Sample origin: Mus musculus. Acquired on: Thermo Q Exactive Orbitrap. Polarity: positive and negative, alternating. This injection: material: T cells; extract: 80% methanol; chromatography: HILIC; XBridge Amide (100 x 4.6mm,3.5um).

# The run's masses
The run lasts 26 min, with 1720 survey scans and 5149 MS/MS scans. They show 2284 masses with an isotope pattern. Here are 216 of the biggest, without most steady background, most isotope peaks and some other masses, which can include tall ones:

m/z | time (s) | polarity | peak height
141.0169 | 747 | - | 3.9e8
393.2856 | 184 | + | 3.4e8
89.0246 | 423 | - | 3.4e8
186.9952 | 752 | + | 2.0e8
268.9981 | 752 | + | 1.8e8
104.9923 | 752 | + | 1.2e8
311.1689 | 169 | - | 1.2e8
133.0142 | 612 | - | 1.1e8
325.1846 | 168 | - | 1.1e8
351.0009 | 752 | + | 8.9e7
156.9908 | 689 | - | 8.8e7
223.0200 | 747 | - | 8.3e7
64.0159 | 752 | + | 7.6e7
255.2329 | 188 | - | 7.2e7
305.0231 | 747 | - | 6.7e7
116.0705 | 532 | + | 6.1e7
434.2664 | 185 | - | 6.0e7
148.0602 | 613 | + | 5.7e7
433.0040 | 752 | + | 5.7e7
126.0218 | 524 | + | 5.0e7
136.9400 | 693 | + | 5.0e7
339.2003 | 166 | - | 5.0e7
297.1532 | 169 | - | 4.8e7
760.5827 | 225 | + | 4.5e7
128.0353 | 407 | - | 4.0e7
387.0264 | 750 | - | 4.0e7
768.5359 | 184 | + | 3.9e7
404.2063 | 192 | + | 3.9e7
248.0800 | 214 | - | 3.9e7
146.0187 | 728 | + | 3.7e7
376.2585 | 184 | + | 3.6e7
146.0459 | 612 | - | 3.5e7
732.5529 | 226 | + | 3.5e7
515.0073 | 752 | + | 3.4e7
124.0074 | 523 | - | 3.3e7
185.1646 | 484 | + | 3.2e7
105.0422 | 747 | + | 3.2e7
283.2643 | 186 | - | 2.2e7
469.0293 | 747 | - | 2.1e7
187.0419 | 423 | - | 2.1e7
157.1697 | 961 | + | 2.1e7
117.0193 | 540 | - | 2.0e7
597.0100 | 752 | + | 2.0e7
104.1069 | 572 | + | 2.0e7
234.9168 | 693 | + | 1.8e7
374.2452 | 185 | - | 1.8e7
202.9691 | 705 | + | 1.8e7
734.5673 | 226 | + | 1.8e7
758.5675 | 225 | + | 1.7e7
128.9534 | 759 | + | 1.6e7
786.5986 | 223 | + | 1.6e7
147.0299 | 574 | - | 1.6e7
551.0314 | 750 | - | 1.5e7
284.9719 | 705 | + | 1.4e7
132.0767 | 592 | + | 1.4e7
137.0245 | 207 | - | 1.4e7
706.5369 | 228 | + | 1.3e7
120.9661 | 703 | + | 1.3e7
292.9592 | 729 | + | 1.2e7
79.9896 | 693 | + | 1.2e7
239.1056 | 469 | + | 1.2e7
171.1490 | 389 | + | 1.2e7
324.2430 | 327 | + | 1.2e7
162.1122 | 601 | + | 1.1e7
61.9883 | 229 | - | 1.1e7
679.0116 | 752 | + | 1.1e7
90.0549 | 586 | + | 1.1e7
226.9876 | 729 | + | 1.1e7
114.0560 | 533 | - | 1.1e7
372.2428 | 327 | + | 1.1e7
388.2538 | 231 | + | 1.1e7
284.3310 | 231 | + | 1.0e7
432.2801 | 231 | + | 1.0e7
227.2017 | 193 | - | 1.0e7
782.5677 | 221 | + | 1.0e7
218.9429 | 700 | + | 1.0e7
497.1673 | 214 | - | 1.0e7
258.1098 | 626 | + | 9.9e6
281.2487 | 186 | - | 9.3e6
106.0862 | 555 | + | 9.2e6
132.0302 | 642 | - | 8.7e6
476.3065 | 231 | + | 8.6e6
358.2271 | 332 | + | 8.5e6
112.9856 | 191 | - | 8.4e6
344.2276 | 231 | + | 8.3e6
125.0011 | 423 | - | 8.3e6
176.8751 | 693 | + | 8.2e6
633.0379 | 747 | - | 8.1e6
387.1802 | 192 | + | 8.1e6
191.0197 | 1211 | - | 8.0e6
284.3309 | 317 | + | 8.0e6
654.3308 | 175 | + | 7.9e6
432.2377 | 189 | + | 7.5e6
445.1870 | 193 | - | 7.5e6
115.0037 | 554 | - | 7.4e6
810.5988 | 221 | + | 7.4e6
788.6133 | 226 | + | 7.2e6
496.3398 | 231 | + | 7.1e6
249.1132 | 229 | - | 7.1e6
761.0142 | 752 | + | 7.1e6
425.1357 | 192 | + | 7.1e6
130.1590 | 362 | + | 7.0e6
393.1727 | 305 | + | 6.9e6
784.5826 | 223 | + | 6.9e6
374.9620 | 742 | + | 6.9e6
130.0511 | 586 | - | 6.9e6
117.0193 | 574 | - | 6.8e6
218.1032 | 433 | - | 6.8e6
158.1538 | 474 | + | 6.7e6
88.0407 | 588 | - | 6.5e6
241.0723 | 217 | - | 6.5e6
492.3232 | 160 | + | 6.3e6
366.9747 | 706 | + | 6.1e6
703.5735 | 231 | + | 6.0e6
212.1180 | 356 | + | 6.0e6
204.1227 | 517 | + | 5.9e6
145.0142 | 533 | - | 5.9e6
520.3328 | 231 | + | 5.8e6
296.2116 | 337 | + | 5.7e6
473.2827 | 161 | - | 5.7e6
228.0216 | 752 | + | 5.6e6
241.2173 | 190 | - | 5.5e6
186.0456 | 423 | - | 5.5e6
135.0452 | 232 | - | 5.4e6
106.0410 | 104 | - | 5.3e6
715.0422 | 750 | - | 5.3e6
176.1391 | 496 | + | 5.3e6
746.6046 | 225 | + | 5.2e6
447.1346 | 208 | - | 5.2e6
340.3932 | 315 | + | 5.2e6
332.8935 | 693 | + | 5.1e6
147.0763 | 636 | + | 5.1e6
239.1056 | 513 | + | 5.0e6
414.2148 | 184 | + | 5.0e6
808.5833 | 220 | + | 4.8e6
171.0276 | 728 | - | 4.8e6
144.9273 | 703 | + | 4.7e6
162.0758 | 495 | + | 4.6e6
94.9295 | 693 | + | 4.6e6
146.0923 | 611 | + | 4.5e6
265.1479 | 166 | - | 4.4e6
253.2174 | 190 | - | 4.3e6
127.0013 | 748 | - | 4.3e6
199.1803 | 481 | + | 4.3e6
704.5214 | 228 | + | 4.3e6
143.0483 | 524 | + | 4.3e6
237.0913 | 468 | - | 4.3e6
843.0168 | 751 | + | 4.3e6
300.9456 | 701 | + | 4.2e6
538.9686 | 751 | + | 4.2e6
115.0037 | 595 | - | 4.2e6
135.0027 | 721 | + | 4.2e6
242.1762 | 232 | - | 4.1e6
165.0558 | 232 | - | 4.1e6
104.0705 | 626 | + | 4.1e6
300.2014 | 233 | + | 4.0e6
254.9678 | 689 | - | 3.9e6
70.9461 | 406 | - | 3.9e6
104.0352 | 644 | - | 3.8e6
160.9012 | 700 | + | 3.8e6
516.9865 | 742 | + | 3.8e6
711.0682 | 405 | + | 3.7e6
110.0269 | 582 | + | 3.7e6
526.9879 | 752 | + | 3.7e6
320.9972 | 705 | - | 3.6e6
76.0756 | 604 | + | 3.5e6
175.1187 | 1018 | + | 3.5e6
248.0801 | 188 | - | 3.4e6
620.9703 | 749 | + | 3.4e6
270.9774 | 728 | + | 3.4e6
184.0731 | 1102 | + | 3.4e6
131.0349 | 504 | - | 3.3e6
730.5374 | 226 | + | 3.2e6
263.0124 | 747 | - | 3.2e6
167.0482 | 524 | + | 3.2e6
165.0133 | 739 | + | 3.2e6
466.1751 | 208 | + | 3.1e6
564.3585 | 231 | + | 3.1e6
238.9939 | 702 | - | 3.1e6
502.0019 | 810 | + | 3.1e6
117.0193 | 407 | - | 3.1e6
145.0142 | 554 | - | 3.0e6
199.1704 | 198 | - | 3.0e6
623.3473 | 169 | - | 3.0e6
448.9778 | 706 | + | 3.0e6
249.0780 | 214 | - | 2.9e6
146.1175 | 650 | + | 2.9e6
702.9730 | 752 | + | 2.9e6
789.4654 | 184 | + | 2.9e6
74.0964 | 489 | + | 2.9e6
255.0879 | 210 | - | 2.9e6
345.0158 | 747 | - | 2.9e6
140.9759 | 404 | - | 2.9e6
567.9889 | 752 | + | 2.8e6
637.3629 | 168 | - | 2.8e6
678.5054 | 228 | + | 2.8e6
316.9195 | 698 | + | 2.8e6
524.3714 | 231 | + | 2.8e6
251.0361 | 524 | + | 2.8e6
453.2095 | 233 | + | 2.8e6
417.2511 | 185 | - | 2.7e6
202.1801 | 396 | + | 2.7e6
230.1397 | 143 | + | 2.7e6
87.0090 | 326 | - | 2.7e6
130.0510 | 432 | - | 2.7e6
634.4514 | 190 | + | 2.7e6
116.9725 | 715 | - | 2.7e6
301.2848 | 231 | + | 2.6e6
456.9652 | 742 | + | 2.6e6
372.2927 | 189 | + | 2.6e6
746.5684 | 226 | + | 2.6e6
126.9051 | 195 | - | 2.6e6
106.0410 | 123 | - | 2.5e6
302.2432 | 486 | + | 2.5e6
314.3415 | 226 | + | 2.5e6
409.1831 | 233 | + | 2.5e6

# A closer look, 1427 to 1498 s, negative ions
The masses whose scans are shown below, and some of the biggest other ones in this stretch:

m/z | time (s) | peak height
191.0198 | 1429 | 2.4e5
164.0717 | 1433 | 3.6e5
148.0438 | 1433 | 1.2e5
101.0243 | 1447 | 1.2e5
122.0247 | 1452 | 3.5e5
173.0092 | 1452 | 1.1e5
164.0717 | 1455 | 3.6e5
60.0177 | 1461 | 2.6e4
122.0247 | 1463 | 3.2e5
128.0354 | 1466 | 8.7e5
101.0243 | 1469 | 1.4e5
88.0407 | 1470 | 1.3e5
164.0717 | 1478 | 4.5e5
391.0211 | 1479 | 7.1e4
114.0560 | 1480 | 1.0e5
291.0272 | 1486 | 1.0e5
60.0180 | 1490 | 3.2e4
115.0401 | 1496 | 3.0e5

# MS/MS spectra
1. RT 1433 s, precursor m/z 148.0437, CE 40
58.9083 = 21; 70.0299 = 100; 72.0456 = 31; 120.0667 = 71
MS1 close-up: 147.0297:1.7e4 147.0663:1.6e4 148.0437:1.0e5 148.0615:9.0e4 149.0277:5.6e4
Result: Ion C5H10NO2S-, likely [M-H]- of C5H11NO2S; structure open. Estimated probability 0.70.
Annotated peaks:
- 70.0299: C3H4NO- (loss of C2H6OS)
- 72.0456: C3H6NO- (loss of C2H4OS)

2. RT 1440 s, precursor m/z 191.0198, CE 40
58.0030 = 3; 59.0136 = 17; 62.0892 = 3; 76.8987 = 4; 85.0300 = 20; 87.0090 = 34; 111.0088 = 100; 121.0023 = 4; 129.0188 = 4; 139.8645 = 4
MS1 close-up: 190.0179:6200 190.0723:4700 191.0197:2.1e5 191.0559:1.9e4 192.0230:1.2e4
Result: Likely Citric acid, O=C(O)CC(O)(CC(=O)O)C(=O)O (C6H8O7, [M-H]-). Estimated probability 0.79. Likely class: Carboxylic acids and derivatives.
Structure candidates for C6H8O7 [M-H]-, most likely first:
- Citric acid, O=C(O)CC(O)(CC(=O)O)C(=O)O, p=0.79
- not listed, p=0.21
Annotated peaks:
- 59.0136: C2H3O2- acetate or sugar cross-ring ion
- 85.0300: C4H5O2-
- 87.0090: C3H3O3-
- 111.0088: C5H3O3- (loss of CH4O4)

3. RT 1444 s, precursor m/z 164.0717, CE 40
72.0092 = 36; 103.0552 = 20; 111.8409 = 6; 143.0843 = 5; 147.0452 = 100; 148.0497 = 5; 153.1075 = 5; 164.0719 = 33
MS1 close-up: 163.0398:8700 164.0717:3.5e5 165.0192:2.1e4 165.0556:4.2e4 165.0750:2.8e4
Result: Likely Phenylalanine, NC(Cc1ccccc1)C(=O)O (C9H11NO2, [M-H]-). Estimated probability 0.73.
Structure candidates for C9H11NO2 [M-H]-, most likely first:
- Phenylalanine, NC(Cc1ccccc1)C(=O)O, p=0.73
- not listed, p=0.27
Annotated peaks:
- 72.0092: C2H2NO2- (loss of C7H8)
- 103.0552: C8H7- (loss of CH3NO2)
- 147.0452: C9H7O2- (loss of NH3)
- 164.0719: precursor

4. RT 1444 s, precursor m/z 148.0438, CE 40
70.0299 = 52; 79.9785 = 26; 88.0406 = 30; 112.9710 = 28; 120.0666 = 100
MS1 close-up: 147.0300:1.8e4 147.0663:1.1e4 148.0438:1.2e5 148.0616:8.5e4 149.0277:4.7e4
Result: Ion C5H10NO2S-, likely [M-H]- of C5H11NO2S; structure open. Much of the strong signal is not assigned to this ion.

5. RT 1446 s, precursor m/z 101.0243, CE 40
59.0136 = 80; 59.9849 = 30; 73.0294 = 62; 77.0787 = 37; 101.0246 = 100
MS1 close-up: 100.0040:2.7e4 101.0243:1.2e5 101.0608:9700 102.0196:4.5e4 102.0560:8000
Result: Ion C4H5O3-, likely [M-H]- of C4H6O3; structure open. Estimated probability 0.85.
Structure candidates for C4H6O3 [M-H]-, most likely first:
- 1-hydroxyethenyl acetate, C=C(O)OC(C)=O, p=0.14
- Acetic anhydride, CC(=O)OC(C)=O, p=0.06
- 2,3-dihydroxybut-3-enal, C=C(O)C(O)C=O, p=0.04
- not listed, p=0.76
Annotated peaks:
- 59.0136: C2H3O2- (loss of C2H2O)
- 73.0294: C3H5O2- (loss of CO)
- 101.0246: precursor

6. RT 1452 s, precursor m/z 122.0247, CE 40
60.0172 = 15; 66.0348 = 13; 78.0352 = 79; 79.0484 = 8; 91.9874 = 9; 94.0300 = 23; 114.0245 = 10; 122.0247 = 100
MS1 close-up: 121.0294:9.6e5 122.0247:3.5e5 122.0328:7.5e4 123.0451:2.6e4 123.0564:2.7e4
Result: Losses from the precursor: CO to 94.0300, CO2 to 78.0352. Tentative formulas, best first: C6H4NO2- 0.90. Top candidate: [M-H]- of C6H5NO2. Assuming C6H4NO2-: assigned product ions: 94.0300 C5H4NO-, 78.0352 C5H4N-, 66.0348 C4H4N-. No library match.

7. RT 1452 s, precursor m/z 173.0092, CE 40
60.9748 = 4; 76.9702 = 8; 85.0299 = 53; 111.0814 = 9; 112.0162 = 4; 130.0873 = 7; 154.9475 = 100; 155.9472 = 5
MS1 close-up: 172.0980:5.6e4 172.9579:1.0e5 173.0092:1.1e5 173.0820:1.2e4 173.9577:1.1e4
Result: Likely Aconitic acid, O=C(O)C=C(CC(=O)O)C(=O)O (C6H6O6, [M-H]-). Much of the strong signal is not assigned to this ion. The spectrum may be mixed.

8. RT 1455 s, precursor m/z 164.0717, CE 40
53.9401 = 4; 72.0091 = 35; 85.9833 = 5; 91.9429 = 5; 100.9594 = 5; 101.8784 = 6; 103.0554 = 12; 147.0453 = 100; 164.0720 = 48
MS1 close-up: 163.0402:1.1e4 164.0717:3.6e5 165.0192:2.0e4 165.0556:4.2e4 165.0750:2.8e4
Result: Likely Phenylalanine, NC(Cc1ccccc1)C(=O)O (C9H11NO2, [M-H]-). Estimated probability 0.73.
Structure candidates for C9H11NO2 [M-H]-, most likely first:
- Phenylalanine, NC(Cc1ccccc1)C(=O)O, p=0.73
- not listed, p=0.27
Annotated peaks:
- 72.0091: C2H2NO2- (loss of C7H8)
- 103.0554: C8H7- (loss of CH3NO2)
- 147.0453: C9H7O2- (loss of NH3)
- 164.0720: precursor

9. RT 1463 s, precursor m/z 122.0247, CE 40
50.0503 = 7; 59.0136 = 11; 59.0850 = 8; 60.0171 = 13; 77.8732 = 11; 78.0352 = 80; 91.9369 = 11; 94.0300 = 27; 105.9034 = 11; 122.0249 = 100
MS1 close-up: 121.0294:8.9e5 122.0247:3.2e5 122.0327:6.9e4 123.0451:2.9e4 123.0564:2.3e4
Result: Losses from the precursor: CO to 94.0300, CO2 to 78.0352. Tentative formulas, best first: C6H4NO2- 0.96. Top candidate: [M-H]- of C6H5NO2. Assuming C6H4NO2-: assigned ions: 94.0300 C5H4NO-, 78.0352 C5H4N-. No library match.

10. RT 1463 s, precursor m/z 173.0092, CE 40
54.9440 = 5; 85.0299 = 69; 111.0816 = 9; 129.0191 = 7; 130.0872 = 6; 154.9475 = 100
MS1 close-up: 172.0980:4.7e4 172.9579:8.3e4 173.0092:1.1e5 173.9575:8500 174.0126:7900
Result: Tentatively Aconitic acid, O=C(O)C=C(CC(=O)O)C(=O)O (C6H6O6, [M-H]-). Much of the strong signal is not assigned to this ion. The spectrum may be mixed.

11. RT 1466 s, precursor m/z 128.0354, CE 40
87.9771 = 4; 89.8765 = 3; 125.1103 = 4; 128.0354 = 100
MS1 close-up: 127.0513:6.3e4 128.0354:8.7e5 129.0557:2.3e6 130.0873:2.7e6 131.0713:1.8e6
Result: Tentative composition C5H6NO3-.

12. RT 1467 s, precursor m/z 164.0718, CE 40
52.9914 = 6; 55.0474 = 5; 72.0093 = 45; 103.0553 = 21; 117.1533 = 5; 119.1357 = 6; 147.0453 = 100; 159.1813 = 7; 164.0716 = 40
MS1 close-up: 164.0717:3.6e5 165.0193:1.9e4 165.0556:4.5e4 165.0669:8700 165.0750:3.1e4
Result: Likely Phenylalanine, NC(Cc1ccccc1)C(=O)O (C9H11NO2, [M-H]-). Estimated probability 0.73.
Structure candidates for C9H11NO2 [M-H]-, most likely first:
- Phenylalanine, NC(Cc1ccccc1)C(=O)O, p=0.73
- not listed, p=0.27
Annotated peaks:
- 72.0093: C2H2NO2- (loss of C7H8)
- 103.0553: C8H7- (loss of CH3NO2)
- 147.0453: C9H7O2- (loss of NH3)
- 164.0716: precursor

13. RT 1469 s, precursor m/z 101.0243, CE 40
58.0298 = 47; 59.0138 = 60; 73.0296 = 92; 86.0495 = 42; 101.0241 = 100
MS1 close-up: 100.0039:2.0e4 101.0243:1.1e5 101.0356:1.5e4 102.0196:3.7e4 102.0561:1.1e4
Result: Ion C4H5O3-, likely [M-H]- of C4H6O3; structure open. Estimated probability 0.79.
Structure candidates for C4H6O3 [M-H]-, most likely first:
- Acetic anhydride, CC(=O)OC(C)=O, p=0.07
- 2-methylprop-2-eneperoxoic acid, C=C(C)C(=O)OO, p=0.05
- not listed, p=0.88
Annotated peaks:
- 59.0138: C2H3O2- (loss of C2H2O)
- 73.0296: C3H5O2- (loss of CO)
- 101.0241: precursor

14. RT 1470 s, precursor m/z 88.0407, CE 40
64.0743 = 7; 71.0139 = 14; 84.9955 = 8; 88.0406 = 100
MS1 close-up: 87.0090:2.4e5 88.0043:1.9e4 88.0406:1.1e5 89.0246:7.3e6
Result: Tentative composition C3H6NO2-.

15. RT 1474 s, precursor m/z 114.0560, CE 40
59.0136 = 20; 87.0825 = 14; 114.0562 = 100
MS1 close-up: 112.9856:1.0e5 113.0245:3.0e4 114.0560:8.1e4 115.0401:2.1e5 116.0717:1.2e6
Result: Ion C5H8NO2-, likely [M-H]- of C5H9NO2; structure open. This scan alone may not settle the call. Estimated probability 0.84.
Annotated peaks:
- 59.0136: C2H3O2- (loss of C3H5N)
- 114.0562: precursor

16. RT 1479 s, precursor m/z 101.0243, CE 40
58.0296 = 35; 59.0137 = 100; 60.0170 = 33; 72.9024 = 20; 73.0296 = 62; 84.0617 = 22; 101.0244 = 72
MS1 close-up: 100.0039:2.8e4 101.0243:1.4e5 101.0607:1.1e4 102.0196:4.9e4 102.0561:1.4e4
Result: Ion C4H5O3-, likely [M-H]- of C4H6O3; structure open. This scan alone may not settle the call. Estimated probability 0.92.
Structure candidates for C4H6O3 [M-H]-, most likely first:
- 2-methylprop-2-eneperoxoic acid, C=C(C)C(=O)OO, p=0.27
- but-2-eneperoxoic acid, CC=CC(=O)OO, p=0.06
- oxido(3-oxobutan-2-ylidene)oxidanium, CC(=O)C(C)=[O+][O-], p=0.03
- not listed, p=0.64
Annotated peaks:
- 59.0137: C2H3O2- (loss of C2H2O)
- 73.0296: C3H5O2- (loss of CO)
- 101.0244: precursor

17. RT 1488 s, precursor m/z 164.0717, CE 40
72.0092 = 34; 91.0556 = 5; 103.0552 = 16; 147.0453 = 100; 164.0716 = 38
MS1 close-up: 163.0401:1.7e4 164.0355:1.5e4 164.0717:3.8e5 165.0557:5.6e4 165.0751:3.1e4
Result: Likely Phenylalanine, NC(Cc1ccccc1)C(=O)O (C9H11NO2, [M-H]-). Estimated probability 0.75.
Structure candidates for C9H11NO2 [M-H]-, most likely first:
- Phenylalanine, NC(Cc1ccccc1)C(=O)O, p=0.75
- not listed, p=0.25
Annotated peaks:
- 72.0092: C2H2NO2- (loss of C7H8)
- 91.0556: C7H7- (*Cc1ccccc1)
- 103.0552: C8H7- (loss of CH3NO2)
- 147.0453: C9H7O2- (loss of NH3)
- 164.0716: precursor

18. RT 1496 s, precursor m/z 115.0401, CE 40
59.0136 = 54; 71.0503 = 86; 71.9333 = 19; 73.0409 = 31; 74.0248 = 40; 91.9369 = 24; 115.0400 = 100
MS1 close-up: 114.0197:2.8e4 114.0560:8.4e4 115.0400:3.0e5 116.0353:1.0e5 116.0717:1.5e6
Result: The ion is C5H7O3-. This scan alone may not settle the call. Estimated probability 0.98.
Annotated peaks:
- 59.0136: C2H3O2- (loss of C3H4O)
- 71.0503: C4H7O- (loss of CO2)
- 115.0400: precursor

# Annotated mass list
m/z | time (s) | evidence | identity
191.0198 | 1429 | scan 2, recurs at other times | likely Citric acid, C6H8O7 [M-H]- (perhaps background, or a peak's tail)
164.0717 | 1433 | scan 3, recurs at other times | likely Phenylalanine, C9H11NO2 [M-H]- (perhaps background, or a peak's tail)
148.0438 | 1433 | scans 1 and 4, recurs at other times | probably C5H11NO2S [M-H]- (perhaps background, or a peak's tail)
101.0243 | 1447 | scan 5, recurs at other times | probably C4H6O3 [M-H]- (perhaps background, or a peak's tail)
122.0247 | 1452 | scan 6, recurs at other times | unassigned (perhaps background, or a peak's tail)
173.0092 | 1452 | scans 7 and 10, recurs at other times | likely Aconitic acid, C6H6O6 [M-H]- (the spectrum may be mixed) (perhaps background, or a peak's tail)
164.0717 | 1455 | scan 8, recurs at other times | likely Phenylalanine, C9H11NO2 [M-H]- (perhaps background, or a peak's tail)
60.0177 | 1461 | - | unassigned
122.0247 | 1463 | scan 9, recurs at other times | unassigned (perhaps background, or a peak's tail)
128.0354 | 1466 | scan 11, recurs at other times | tentatively C5H6NO3- (perhaps background, or a peak's tail)
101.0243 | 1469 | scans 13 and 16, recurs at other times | probably C4H6O3 [M-H]- (perhaps background, or a peak's tail)
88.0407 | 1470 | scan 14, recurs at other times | tentatively C3H6NO2- (perhaps background, or a peak's tail)
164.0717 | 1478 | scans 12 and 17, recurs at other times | likely Phenylalanine, C9H11NO2 [M-H]- (perhaps background, or a peak's tail)
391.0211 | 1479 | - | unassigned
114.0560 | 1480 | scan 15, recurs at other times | probably C5H9NO2 [M-H]- (perhaps background, or a peak's tail)
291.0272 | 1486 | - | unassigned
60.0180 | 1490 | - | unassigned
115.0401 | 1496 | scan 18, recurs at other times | probably C5H7O3- (perhaps background, or a peak's tail)